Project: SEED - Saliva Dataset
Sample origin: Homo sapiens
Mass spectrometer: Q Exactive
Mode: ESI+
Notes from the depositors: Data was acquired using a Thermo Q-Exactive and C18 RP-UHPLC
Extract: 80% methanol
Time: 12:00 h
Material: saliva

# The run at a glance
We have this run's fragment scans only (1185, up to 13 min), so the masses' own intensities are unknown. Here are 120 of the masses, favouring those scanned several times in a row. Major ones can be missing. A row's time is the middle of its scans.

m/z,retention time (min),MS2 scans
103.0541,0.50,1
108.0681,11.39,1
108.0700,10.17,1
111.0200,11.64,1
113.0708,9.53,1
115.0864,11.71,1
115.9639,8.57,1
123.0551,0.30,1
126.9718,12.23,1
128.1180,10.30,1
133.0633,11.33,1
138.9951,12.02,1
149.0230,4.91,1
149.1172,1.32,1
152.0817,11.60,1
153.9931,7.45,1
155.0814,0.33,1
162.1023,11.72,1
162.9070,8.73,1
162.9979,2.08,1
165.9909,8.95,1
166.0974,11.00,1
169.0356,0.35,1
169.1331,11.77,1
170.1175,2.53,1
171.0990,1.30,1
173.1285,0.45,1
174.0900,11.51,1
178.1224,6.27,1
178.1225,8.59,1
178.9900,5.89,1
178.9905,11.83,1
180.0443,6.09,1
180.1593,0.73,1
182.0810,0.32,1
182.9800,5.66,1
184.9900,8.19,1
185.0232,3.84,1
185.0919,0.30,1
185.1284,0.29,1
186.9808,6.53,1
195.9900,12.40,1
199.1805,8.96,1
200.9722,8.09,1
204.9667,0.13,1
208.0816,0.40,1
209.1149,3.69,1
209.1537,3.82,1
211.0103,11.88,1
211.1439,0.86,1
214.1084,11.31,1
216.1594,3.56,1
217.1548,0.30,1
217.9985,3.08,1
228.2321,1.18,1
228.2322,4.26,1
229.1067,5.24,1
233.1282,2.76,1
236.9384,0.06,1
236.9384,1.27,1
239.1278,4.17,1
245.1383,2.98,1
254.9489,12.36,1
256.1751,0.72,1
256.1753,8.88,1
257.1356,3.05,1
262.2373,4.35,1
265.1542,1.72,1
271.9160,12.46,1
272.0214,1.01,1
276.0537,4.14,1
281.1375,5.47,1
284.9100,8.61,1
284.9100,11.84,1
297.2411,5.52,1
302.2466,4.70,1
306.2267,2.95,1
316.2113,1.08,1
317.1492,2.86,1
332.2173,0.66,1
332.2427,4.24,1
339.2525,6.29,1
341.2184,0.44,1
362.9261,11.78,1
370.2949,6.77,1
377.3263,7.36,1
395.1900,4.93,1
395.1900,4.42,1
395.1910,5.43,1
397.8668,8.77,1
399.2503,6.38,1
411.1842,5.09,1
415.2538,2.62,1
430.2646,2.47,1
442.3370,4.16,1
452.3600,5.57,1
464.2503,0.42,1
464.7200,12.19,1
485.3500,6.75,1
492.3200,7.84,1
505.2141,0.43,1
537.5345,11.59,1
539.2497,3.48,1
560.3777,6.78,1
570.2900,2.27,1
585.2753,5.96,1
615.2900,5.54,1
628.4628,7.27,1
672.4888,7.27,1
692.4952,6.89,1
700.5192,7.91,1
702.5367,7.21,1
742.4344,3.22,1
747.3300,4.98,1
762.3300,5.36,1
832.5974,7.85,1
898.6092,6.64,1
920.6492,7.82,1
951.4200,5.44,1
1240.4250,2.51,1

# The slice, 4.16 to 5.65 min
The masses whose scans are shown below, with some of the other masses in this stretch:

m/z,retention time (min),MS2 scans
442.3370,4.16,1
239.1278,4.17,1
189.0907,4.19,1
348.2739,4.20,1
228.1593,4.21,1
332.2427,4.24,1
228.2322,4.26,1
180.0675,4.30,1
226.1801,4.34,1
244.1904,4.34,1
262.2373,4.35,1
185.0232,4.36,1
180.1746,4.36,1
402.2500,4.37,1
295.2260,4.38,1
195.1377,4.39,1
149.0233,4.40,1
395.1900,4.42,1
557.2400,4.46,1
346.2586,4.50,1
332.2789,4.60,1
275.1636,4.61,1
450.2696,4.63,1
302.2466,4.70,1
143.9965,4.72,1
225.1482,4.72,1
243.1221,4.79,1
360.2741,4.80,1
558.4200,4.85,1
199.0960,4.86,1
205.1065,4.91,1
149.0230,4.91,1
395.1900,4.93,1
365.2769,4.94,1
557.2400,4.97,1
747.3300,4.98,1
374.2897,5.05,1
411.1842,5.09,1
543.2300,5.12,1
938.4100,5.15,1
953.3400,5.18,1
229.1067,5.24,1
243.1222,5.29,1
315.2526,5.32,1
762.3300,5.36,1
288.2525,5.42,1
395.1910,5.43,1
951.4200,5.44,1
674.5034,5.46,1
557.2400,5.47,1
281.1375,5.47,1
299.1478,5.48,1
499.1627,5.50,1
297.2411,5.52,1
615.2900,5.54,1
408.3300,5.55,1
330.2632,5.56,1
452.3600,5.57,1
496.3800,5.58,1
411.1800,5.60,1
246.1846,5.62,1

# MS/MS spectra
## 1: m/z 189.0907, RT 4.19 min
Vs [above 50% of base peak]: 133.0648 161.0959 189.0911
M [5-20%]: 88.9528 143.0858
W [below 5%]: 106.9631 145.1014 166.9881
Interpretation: Composition C12H13O2+; not identified further.

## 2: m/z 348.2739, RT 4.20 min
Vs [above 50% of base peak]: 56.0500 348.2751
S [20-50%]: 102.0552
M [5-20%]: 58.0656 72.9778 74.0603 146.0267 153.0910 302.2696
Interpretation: C18H38NO5+; most likely C18H37NO5 as [M+H]+. No structure assigned.

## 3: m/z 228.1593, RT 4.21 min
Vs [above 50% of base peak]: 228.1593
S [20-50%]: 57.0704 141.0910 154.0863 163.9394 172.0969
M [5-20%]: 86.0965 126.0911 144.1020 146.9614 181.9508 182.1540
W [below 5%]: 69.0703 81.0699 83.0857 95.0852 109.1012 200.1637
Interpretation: Composition C12H22NO3+; not identified further.

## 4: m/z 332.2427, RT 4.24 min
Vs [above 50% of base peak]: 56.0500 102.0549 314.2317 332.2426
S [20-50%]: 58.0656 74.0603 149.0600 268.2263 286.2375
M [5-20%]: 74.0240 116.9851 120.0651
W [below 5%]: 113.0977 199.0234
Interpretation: C17H34NO5+; most likely C17H33NO5 as [M+H]+. No structure assigned.

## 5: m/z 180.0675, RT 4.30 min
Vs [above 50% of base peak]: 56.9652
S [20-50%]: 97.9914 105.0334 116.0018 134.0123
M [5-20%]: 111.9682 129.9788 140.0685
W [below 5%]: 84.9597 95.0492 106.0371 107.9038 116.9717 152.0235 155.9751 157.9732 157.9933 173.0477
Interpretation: Probably not a sample metabolite as such: calcium adduct ion, CaC6H15NONa+.

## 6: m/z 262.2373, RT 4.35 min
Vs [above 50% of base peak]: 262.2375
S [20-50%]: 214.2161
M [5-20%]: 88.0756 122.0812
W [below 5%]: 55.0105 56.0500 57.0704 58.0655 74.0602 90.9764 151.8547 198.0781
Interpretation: Fragment formulas: 214.2161 C13H28NO+, 122.0812 C4H12NO3+, 88.0756 C4H10NO+, 74.0602 C3H8NO+. Composition C14H32NO3+; not identified further.
Possible structures for C14H32NO3 [M]+ (probability):
CCCCCCCCCC[N+](O)(CCO)CCO (in silico) (15%)
other (85%)

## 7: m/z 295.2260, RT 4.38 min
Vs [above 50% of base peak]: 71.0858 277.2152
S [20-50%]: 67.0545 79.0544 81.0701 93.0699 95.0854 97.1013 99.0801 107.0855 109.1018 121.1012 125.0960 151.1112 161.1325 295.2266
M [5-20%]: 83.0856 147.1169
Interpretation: Precursor loses H2O to 277.2152. C18H31O3+; most likely C18H30O3 as [M+H]+. No structure assigned.

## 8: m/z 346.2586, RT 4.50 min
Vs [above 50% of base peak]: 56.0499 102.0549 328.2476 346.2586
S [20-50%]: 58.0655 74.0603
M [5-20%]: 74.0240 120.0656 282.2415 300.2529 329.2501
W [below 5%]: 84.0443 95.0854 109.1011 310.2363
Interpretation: Fragments: 328.2476 C18H34NO4+, 102.0549 C4H8NO2+, 56.0499 C3H6N+. C18H36NO5+; most likely C18H35NO5 as [M+H]+. No structure assigned.

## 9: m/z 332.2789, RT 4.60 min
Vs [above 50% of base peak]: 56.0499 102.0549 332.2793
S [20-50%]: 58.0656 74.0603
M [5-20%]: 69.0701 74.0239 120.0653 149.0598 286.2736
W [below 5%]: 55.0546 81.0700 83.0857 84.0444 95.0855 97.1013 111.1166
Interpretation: C18H38NO4+; most likely C18H37NO4 as [M+H]+. No structure assigned.

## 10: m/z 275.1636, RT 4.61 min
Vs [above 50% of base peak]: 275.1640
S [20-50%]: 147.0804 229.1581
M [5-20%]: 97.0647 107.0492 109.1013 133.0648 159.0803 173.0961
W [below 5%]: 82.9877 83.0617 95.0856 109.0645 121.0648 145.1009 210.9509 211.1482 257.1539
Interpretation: Composition C17H23O3+; not identified further.

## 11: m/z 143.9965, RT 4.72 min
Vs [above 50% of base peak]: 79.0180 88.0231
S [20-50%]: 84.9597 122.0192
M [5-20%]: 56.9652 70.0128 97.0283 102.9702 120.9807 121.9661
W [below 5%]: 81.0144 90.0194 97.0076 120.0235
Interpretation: Fragments with one fitting formula: 97.0283 C5H5O2+, 79.0180 C5H3O+. No formula scored well. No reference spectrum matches.

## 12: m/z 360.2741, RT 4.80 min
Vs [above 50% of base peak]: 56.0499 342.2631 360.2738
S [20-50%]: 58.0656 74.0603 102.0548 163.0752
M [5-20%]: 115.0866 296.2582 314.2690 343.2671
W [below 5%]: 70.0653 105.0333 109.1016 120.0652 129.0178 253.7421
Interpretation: C19H38NO5+; most likely C19H37NO5 as [M+H]+. No structure assigned.

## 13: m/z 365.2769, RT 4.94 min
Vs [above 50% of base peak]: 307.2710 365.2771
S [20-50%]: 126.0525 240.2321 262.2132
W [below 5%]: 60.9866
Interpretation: Assigned product ions: 307.2710 C17H36N2NaO+, 262.2132 C15H29NNaO+, 126.0525 C4H9NNaO2+. [M+Na]+ of C19H38N2O3: Lauramidopropyl betaine, CCCCCCCCCCCC(=O)NCCC[N+](C)(C)CC(=O)[O-], or an isomer much like it.

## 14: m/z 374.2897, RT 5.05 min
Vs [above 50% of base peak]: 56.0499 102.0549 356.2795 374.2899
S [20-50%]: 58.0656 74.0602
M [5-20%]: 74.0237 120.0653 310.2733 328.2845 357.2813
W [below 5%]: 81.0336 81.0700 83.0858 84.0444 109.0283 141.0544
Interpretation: C20H40NO5+; most likely C20H39NO5 as [M+H]+. No structure assigned.

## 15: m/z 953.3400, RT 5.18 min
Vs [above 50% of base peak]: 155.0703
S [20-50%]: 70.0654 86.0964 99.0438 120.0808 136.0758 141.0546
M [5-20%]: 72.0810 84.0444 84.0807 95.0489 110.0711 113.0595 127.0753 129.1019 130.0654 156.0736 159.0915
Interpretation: Fragments with one fitting formula: 155.0703 C8H11O3+, 136.0758 C8H10NO+, 120.0808 C8H10N+, 86.0964 C5H12N+, 70.0654 C4H8N+. Commonly read as 136.0758 (tyrosine immonium), 120.0808 (phenylalanine immonium), 86.0964 (leucine or isoleucine immonium), though other structures fit. No formula scored well. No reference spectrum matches.

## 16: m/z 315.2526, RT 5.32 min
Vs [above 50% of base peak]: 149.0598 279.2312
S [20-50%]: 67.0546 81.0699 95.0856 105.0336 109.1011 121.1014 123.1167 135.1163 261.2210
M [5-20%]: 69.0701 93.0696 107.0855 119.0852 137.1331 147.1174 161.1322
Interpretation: Assigned ions: 279.2312 C18H31O2+, 261.2210 C18H29O+, 121.1014 C9H13+, 109.1011 C8H13+, 95.0856 C7H11+, 81.0699 C6H9+. C18H35O4+; most likely C18H34O4 as [M+H]+. No structure assigned.

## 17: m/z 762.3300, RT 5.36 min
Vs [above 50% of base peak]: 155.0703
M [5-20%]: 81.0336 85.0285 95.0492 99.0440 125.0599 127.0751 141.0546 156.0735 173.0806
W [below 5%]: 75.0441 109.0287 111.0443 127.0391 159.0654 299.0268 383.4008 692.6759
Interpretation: Fragments with one fitting formula: 155.0703 C8H11O3+, 141.0546 C7H9O3+, 99.0440 C5H7O2+, 95.0492 C6H7O+, 85.0285 C4H5O2+. No formula scored well. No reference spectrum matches.

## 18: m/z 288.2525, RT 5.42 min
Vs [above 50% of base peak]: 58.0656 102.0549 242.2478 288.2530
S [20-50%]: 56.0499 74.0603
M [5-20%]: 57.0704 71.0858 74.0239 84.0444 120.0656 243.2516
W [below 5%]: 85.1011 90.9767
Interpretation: Fragment formulas: 102.0549 C4H8NO2+, 58.0656 C3H8N+. C16H34NO3+; most likely C16H33NO3 as [M+H]+. No structure assigned. Likely class: Carboxylic acids and derivatives.

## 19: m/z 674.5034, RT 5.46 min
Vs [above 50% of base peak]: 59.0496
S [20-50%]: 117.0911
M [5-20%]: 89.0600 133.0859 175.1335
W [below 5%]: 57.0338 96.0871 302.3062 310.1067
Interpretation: Assigned ions: 175.1335 C9H19O3+, 133.0859 C6H13O3+, 117.0911 C6H13O2+, 89.0600 C4H9O2+, 59.0496 C3H7O+, 57.0338 C3H5O+. [M+NH4]+ of C33H68O12: PPG (11), CC(O)COC(C)COC(C)COC(C)COC(C)COC(C)COC(C)COC(C)COC(C)COC(C)COC(C)CO.
Possible structures for C33H68O12 [M+NH4]+ (probability):
PPG (11), CC(O)COC(C)COC(C)COC(C)COC(C)COC(C)COC(C)COC(C)COC(C)COC(C)COC(C)CO (91%)
other (9%)

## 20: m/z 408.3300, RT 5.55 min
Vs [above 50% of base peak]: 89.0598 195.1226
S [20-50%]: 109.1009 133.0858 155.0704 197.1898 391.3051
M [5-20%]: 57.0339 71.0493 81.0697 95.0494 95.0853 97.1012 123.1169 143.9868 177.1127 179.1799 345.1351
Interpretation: Fragments with one fitting formula: 155.0704 C8H11O3+, 133.0858 C6H13O3+, 109.1009 C8H13+, 95.0853 C7H11+, 89.0598 C4H9O2+. Commonly read as 133.0858 (polyethylene glycol unit), 89.0598 (polyethylene glycol unit), though other structures fit. No formula scored well. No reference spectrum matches.

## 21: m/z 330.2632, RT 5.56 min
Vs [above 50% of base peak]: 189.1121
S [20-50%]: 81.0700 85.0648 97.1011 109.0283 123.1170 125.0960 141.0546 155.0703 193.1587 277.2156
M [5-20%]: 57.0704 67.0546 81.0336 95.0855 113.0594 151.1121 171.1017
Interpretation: Tentative composition C18H36NO4+.

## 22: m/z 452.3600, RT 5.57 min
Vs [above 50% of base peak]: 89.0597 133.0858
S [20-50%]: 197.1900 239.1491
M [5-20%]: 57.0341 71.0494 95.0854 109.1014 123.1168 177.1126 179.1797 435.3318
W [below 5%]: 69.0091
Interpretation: Fragment formulas: 239.1491 C10H23O6+, 133.0858 C6H13O3+, 89.0597 C4H9O2+. C23H50NO7+; most likely C23H46O7 as [M+NH4]+. No structure assigned.

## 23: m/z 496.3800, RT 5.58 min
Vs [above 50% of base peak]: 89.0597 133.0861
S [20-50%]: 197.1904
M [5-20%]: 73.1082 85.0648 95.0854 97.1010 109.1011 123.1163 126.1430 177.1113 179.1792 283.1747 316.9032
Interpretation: Fragments with one fitting formula: 133.0861 C6H13O3+, 123.1163 C9H15+, 109.1011 C8H13+, 89.0597 C4H9O2+, 85.0648 C5H9O+. Commonly read as 133.0861 (polyethylene glycol unit), 89.0597 (polyethylene glycol unit), though other structures fit. No formula scored well. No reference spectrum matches.

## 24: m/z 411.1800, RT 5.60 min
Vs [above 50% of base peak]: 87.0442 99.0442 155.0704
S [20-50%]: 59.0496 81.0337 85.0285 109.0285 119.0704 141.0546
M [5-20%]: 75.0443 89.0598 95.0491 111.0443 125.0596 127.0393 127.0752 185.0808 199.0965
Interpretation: Formula only (level 4): ion C24H27O6+; adduct uncertain.

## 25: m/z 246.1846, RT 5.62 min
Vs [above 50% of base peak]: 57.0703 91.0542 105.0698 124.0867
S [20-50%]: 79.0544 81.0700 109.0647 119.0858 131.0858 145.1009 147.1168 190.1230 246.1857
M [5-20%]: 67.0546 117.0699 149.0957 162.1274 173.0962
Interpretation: Composition C16H24NO+; not identified further.

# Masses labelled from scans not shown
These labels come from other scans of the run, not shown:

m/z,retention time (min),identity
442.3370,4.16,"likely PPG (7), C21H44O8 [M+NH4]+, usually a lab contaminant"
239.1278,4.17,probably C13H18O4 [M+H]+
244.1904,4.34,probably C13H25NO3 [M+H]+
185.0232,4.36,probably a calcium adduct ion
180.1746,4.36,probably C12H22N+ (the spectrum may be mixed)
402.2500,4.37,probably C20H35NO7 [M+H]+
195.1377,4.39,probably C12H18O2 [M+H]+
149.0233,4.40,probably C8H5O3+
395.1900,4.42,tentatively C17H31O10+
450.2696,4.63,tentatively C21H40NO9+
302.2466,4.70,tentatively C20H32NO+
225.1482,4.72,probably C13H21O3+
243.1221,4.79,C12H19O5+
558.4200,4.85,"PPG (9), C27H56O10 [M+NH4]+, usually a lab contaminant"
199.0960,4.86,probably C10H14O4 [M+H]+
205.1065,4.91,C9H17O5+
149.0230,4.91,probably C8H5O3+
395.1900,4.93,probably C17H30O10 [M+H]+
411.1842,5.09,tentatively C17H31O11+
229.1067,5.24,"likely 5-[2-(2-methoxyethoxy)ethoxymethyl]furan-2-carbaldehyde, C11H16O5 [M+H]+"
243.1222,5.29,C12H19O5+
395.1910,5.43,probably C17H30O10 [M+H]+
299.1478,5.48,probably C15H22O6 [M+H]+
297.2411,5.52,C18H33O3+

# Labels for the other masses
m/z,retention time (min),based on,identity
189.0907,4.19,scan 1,C12H13O2+
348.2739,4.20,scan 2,probably C18H37NO5 [M+H]+
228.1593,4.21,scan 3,C12H22NO3+
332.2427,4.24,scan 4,probably C17H33NO5 [M+H]+
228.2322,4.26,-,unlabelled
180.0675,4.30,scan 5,probably a calcium adduct ion
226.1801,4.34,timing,probably [M+H-H2O]+ of the molecule that gives 244.1904 (C13H25NO3)
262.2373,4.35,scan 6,C14H32NO3+
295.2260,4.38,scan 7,probably C18H30O3 [M+H]+
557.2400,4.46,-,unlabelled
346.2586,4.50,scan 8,probably C18H35NO5 [M+H]+
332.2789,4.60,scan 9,probably C18H37NO4 [M+H]+
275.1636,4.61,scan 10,C17H23O3+
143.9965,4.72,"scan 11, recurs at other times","unlabelled (perhaps background, or a peak's tail)"
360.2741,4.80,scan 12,probably C19H37NO5 [M+H]+
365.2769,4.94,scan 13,"Lauramidopropyl betaine or an isomer, C19H38N2O3 [M+Na]+, usually a lab contaminant"
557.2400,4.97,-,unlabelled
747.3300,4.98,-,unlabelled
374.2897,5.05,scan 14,probably C20H39NO5 [M+H]+
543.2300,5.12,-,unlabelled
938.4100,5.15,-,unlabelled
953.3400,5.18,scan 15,unlabelled
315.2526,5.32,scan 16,probably C18H34O4 [M+H]+
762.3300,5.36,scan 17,unlabelled
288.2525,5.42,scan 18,probably C16H33NO3 [M+H]+
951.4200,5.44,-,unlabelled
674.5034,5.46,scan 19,"PPG (11), C33H68O12 [M+NH4]+, usually a lab contaminant"
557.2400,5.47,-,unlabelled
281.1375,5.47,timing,probably [M+H-H2O]+ of the molecule that gives 299.1478 (C15H22O6)
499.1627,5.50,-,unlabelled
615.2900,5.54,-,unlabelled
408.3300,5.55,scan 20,unlabelled
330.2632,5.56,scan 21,tentatively C18H36NO4+
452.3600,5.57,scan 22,probably C23H46O7 [M+NH4]+
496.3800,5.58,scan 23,unlabelled
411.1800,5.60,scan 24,C24H27O6+
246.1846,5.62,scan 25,C16H24NO+

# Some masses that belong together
- At 4.34 min, 2 masses probably come from one molecule, C13H25NO3: 244.1904 [M+H]+ and 226.1801 [M+H-H2O]+.
- At 5.48 min, 2 masses probably come from one molecule, C15H22O6: 299.1478 [M+H]+ and 281.1375 [M+H-H2O]+.